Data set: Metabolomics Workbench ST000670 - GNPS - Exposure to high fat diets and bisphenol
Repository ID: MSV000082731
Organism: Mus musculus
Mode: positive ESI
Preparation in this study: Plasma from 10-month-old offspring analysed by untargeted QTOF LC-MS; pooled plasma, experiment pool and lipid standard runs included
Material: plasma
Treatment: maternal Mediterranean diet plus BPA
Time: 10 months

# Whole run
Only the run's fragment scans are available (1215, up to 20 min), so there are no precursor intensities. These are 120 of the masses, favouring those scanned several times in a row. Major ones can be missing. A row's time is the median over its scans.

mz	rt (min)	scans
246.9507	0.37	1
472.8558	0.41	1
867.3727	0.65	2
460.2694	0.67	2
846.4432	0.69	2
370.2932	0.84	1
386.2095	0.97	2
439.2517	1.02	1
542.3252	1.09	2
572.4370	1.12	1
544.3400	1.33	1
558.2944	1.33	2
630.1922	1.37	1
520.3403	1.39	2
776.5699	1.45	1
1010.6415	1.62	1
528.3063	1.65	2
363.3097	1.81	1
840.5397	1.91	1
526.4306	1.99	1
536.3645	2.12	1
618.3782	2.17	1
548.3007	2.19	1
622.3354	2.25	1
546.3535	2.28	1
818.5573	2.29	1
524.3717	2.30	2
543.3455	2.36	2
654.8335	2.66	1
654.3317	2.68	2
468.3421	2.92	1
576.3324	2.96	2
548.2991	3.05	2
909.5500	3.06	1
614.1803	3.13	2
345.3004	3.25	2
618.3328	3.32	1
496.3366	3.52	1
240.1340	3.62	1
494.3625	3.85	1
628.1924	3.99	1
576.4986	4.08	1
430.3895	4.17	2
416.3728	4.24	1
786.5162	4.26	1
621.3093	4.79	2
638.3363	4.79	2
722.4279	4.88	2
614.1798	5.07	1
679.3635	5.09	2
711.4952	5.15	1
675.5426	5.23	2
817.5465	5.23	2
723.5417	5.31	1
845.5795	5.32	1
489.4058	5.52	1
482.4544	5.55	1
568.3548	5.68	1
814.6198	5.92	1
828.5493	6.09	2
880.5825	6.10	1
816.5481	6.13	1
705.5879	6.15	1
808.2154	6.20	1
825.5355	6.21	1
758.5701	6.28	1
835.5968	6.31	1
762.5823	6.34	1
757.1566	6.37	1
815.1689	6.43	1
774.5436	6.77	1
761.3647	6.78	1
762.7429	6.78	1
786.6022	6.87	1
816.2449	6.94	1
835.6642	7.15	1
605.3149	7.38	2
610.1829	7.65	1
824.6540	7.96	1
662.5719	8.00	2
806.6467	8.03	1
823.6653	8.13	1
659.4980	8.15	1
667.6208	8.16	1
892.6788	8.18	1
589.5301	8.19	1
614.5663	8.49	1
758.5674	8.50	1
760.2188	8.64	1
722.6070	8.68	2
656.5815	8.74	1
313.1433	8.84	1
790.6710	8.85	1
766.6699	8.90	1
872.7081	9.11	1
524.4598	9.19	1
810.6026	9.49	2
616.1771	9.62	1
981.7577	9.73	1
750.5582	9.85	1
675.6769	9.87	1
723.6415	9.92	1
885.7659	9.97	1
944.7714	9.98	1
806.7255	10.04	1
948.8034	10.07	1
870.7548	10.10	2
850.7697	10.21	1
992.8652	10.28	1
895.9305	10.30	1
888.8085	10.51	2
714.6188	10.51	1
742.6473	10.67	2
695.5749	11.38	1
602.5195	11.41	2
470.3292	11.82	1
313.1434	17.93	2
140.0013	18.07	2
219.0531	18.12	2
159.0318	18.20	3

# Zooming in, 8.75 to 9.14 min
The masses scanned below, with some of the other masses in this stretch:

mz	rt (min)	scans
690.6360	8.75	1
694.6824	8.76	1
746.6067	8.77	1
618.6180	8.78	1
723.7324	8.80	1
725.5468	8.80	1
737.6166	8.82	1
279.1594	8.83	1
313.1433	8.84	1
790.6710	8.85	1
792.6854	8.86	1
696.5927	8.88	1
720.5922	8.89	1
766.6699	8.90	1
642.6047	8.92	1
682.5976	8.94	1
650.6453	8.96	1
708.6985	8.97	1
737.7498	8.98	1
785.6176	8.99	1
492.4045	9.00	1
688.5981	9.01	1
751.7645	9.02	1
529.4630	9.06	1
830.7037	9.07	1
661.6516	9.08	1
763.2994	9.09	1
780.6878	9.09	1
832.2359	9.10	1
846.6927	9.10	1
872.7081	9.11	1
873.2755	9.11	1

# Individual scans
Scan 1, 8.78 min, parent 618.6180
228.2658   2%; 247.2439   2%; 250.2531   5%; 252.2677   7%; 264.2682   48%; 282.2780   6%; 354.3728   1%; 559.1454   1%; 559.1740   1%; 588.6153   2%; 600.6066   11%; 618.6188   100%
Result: [M+H-H2O]+ of Cer 18:1;O2/23:0, C41H81NO3 (rule-based lipid annotation).
Annotated peaks:
- 618.6188 = C41H80NO2+ precursor
- 600.6066 = C41H78NO+ (H2O lost)
- 282.2780 = C18H36NO+
- 264.2682 = C18H34N+
- 252.2677 = C17H34N+
- 250.2531 = C17H32N+

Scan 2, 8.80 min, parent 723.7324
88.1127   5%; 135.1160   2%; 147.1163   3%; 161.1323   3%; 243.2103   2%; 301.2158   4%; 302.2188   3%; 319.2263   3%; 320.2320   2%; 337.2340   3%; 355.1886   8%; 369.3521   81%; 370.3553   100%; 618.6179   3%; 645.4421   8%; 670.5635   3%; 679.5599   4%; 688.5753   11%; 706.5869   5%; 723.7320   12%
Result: Ranked ion formulas (unconfirmed): C46H95N2O3+ 0.62. Top candidate: [M+H]+ of C46H94N2O3. If C46H95N2O3+: assigned product ions: 369.3521 C27H45+, 88.1127 C5H14N+. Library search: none.

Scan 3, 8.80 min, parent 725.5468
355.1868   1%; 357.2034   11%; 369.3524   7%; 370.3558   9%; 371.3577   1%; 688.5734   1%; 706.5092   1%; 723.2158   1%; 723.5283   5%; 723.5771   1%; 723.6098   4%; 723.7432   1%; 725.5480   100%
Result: Tentatively CCCCCC(O)C=CC1C(=O)C=CC1CC=CCCCC(=O)OC1CCC2(C)C(=CCC3C2CCC2(C)C(C(C)CCCC(C)C)CCC32)C1 (C47H74O4, [M+Na]+). Confidence 0.66.
Candidates for C47H74O4 [M+Na]+, with the chance of each:
- CCCCCC(O)C=CC1C(=O)C=CC1CC=CCCCC(=O)OC1CCC2(C)C(=CCC3C2CCC2(C)C(C(C)CCCC(C)C)CCC32)C1 66%
- something else 34%
Annotated peaks:
- 725.5480 = C47H74NaO4+ precursor
- 369.3524 = C27H45+
- 357.2034 = C20H30NaO4+
- 355.1868 = C20H28NaO4+

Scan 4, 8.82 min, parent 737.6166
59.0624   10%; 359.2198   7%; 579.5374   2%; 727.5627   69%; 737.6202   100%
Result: Best ion formula, uncertain: C47H81N2O4+. This ion alone may not settle the call.

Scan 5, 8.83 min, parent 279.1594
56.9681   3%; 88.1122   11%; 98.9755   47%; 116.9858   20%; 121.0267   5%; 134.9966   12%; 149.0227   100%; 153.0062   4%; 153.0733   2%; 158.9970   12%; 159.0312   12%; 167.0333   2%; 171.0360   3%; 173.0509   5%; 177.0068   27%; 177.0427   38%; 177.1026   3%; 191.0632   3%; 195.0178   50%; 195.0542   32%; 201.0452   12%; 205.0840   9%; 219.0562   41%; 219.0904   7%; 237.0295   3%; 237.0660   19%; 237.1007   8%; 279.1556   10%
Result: Ion C16H23O4+, likely [M+H]+ of C16H22O4; structure open. Some main peaks are unassigned, so the spectrum may be mixed.

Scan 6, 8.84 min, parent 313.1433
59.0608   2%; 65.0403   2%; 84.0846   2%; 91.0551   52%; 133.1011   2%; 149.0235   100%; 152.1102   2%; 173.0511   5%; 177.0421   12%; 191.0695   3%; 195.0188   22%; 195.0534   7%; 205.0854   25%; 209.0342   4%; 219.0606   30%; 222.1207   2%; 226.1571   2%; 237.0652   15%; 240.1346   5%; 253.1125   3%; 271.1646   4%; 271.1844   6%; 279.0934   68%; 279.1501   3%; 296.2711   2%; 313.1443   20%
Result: [M+H]+ of C19H20O4; probably Benzyl butyl phthalate, CCCCOC(=O)c1ccccc1C(=O)OCc1ccccc1 or a near isomer. Confidence 0.73.
Candidates for C19H20O4 [M+H]+, with the chance of each:
- Benzyl butyl phthalate, CCCCOC(=O)c1ccccc1C(=O)OCc1ccccc1 27%
- something else 73%
Annotated peaks:
- 313.1443 = C19H21O4+ precursor
- 205.0854 = C12H13O3+
- 149.0235 = C8H5O3+
- 91.0551 = C7H7+

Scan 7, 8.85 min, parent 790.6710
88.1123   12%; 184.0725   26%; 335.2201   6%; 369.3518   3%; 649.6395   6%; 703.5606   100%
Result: A weak lead: PC O-37:0, C45H92NO7P, [M+H]+. Confidence 0.61.
Annotated peaks:
- 703.5606 = C40H80O7P+ (C5H13N lost)
- 335.2201 = C20H31O4+
- 184.0725 = C5H15NO4P+
- 88.1123 = C5H14N+

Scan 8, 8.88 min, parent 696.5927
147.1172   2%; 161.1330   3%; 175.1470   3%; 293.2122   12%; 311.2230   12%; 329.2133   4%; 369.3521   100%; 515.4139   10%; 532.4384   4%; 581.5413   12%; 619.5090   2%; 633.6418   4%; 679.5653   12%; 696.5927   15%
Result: Ion C45H78NO4+, likely [M+NH4]+ of C45H74O4; structure open. Confidence 0.97. Likely class: Steroids and steroid derivatives.
Annotated peaks:
- 696.5927 = C45H78NO4+ precursor
- 679.5653 = C45H75O4+ (NH3 lost)
- 369.3521 = C27H45+
- 311.2230 = C18H31O4+
- 293.2122 = C18H29O3+

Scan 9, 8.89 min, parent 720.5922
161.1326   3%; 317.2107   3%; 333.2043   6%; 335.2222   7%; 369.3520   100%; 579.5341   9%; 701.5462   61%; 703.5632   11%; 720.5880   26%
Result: Tentatively CCCCCC(O)C=CC1C(=O)C=CC1CC=CCCCC(=O)OC1CCC2(C)C(=CCC3C2CCC2(C)C(C(C)CCCC(C)C)CCC32)C1 (C47H74O4, [M+NH4]+). Confidence 0.68. Likely class: Steroids and steroid derivatives.
Candidates for C47H74O4 [M+NH4]+, with the chance of each:
- CCCCCC(O)C=CC1C(=O)C=CC1CC=CCCCC(=O)OC1CCC2(C)C(=CCC3C2CCC2(C)C(C(C)CCCC(C)C)CCC32)C1 68%
- something else 32%
Annotated peaks:
- 720.5880 = C47H78NO4+ precursor
- 703.5632 = C47H75O4+ (NH3 lost)
- 579.5341 = C37H71O4+
- 369.3520 = C27H45+
- 335.2222 = C20H31O4+
- 333.2043 = C20H29O4+

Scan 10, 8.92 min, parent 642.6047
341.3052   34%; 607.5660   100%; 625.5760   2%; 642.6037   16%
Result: Best ion formula, uncertain: C39H80NO5+.
Annotated peaks:
- 642.6037 = C39H80NO5+ precursor
- 607.5660 = C39H75O4+ (H2O + NH3 lost)
- 341.3052 = C21H41O3+

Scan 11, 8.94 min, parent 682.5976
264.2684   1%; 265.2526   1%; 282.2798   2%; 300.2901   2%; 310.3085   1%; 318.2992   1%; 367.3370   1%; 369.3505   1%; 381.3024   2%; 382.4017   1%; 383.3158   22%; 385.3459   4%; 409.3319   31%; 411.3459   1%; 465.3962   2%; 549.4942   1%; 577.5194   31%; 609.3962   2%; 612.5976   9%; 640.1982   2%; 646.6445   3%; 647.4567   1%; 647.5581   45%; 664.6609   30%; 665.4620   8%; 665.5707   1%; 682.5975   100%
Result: Composition C41H80NO6+; not identified further. Confidence 0.98. Likely class: Glycerolipids.
Annotated peaks:
- 682.5975 = C41H80NO6+ precursor
- 647.5581 = C41H75O5+ (H2O + NH3 lost)
- 612.5976 = C38H78NO4+ (C3H2O2 lost)
- 577.5194 = C37H69O4+
- 409.3319 = C25H45O4+
- 383.3158 = C23H43O4+
- 300.2901 = C18H38NO2+
- 282.2798 = C18H36NO+

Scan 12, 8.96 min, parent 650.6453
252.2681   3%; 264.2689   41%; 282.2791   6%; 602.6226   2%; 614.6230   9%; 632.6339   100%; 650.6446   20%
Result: The fragments point to ceramide: Cer 18:1;O2/24:0, C42H83NO3, [M+H]+.
Annotated peaks:
- 650.6446 = C42H84NO3+ precursor
- 632.6339 = C42H82NO2+ (H2O lost)
- 614.6230 = C42H80NO+ (2 H2O lost)
- 282.2791 = C18H36NO+
- 264.2689 = C18H34N+

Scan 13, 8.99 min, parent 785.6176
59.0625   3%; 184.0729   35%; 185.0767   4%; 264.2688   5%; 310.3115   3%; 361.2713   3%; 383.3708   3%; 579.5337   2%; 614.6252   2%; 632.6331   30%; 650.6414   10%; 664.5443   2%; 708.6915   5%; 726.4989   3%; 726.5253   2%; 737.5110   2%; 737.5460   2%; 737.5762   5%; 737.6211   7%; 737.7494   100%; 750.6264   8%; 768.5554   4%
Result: Best ion formula, uncertain: C44H86N2O7P+.

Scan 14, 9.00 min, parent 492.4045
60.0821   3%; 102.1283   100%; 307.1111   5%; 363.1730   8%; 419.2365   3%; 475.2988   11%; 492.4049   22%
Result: Best ion formula, uncertain: C30H54NO4+. This scan alone may not settle the call. Confidence 0.79.

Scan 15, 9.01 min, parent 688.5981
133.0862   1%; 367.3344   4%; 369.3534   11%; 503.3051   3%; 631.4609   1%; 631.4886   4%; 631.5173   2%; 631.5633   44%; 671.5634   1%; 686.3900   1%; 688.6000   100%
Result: Appears at about the same time as scan 12, and together they fit one molecule, C42H83NO3, as [M+H]+ there and [M+K]+ here. A weak lead: Cer 42:1;O2, C42H83NO3, [M+K]+. This ion alone may not settle the call. Confidence 0.66.
Annotated peaks:
- 688.6000 = C42H83KNO3+ precursor
- 369.3534 = C27H45+
- 367.3344 = C27H43+

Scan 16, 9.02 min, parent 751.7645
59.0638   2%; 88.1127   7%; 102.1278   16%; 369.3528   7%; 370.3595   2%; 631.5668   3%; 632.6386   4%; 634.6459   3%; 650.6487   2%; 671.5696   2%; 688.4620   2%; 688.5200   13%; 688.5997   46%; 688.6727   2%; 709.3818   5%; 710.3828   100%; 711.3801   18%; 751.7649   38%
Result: Low-mass fragments fit 102.1278 C6H16N+, 88.1127 C5H14N+. No confident formula. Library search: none.

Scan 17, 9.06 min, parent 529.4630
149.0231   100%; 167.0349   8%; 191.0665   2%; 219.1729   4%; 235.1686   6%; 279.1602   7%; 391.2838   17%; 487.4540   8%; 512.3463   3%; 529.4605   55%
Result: Tentatively CCCCCCCCCCCCCCCCCCOC(=O)C=Cc1cc(C(C)(C)C)c(O)c(C(C)(C)C)c1 or a related isomer (C35H60O3, [M+H]+). Confidence 0.50.
Annotated peaks:
- 529.4605 = C35H61O3+ precursor
- 487.4540 = C33H59O2+ (C2H2O lost)
- 235.1686 = C15H23O2+
- 219.1729 = C15H23O+
- 149.0231 = C8H5O3+

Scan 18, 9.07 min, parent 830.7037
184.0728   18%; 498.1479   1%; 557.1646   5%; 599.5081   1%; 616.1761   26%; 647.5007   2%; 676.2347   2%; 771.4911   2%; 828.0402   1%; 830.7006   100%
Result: Lipid: PC O-40:1 (C48H96NO7P, [M+H]+).
Annotated peaks:
- 830.7006 = C48H97NO7P+ precursor
- 647.5007 = C36H72O7P+
- 184.0728 = C5H15NO4P+

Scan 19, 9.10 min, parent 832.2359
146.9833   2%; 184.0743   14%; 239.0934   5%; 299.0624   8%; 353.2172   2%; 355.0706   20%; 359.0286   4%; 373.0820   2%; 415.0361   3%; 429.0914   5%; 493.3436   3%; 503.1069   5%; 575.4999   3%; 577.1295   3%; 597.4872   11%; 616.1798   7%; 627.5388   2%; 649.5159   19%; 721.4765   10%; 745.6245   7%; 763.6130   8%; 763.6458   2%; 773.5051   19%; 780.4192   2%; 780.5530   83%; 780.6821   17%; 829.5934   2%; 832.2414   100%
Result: Reads as siloxane background ion. This scan alone may not settle the call. Confidence 0.93.

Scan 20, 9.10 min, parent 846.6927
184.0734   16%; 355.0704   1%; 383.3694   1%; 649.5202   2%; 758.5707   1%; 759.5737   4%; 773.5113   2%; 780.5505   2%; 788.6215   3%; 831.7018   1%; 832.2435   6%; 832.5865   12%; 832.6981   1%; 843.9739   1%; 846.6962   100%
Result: PC 40:0, C48H96NO8P, [M+H]+; phosphatidylcholine by its class-specific fragments.
Annotated peaks:
- 846.6962 = C48H97NO8P+ precursor
- 788.6215 = C44H87NO8P+ (C4H10 lost)
- 649.5202 = C36H74O7P+
- 383.3694 = C28H47+
- 184.0734 = C5H15NO4P+

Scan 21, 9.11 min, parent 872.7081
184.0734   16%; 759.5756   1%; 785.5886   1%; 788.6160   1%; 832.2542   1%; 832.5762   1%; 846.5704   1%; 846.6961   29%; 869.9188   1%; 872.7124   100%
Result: Fragments are those of a phosphatidylcholine. Mass fits PC 42:1, C50H98NO8P, as [M+H]+.
Annotated peaks:
- 872.7124 = C50H99NO8P+ precursor
- 846.6961 = C48H97NO8P+ (C2H2 lost)
- 184.0734 = C5H15NO4P+

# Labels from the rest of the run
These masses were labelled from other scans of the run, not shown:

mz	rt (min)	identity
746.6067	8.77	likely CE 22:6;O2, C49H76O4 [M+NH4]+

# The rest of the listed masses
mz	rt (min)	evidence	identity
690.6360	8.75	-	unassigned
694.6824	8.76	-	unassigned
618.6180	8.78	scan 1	Cer 18:1;O2/23:0, C41H81NO3 [M+H-H2O]+
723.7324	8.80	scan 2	unassigned
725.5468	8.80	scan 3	tentatively CCCCCC(O)C=CC1C(=O)C=CC1CC=CCCCC(=O)OC1CCC2(C)C(=CCC3C2CCC2(C)C(C(C)CCCC(C)C)CCC32)C1, C47H74O4 [M+Na]+
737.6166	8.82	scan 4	tentatively C47H81N2O4+
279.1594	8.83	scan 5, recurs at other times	probably C16H22O4 [M+H]+ (the spectrum may be mixed) (perhaps background, or a peak's tail)
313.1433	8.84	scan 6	likely Benzyl butyl phthalate or an isomer, C19H20O4 [M+H]+, usually a lab contaminant
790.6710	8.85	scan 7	tentatively PC O-37:0, C45H92NO7P [M+H]+
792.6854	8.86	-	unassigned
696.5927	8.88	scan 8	probably C45H74O4 [M+NH4]+
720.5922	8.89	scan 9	tentatively CCCCCC(O)C=CC1C(=O)C=CC1CC=CCCCC(=O)OC1CCC2(C)C(=CCC3C2CCC2(C)C(C(C)CCCC(C)C)CCC32)C1, C47H74O4 [M+NH4]+
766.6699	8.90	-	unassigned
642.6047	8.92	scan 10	tentatively C39H80NO5+
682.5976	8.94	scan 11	C41H80NO6+
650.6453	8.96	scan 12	Cer 18:1;O2/24:0, C42H83NO3 [M+H]+
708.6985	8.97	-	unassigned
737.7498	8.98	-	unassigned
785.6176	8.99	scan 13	tentatively C44H86N2O7P+
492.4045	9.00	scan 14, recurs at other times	tentatively C30H54NO4+ (perhaps background, or a peak's tail)
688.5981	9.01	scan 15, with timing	probably [M+K]+ of the molecule that gives 650.6453 (Cer 18:1;O2/24:0)
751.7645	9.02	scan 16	unassigned
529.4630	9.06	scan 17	tentatively CCCCCCCCCCCCCCCCCCOC(=O)C=Cc1cc(C(C)(C)C)c(O)c(C(C)(C)C)c1 or an isomer, C35H60O3 [M+H]+, usually a lab contaminant
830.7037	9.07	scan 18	PC O-40:1, C48H96NO7P [M+H]+
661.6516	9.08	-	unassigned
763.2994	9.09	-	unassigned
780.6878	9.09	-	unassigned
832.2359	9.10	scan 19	probably a siloxane background ion
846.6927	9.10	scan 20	PC 40:0, C48H96NO8P [M+H]+
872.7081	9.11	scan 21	PC 42:1, C50H98NO8P [M+H]+
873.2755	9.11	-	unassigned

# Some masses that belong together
- At 8.96 min, 2 masses probably come from one molecule, Cer 18:1;O2/24:0 (C42H83NO3): 650.6453 [M+H]+ and 688.5981 [M+K]+.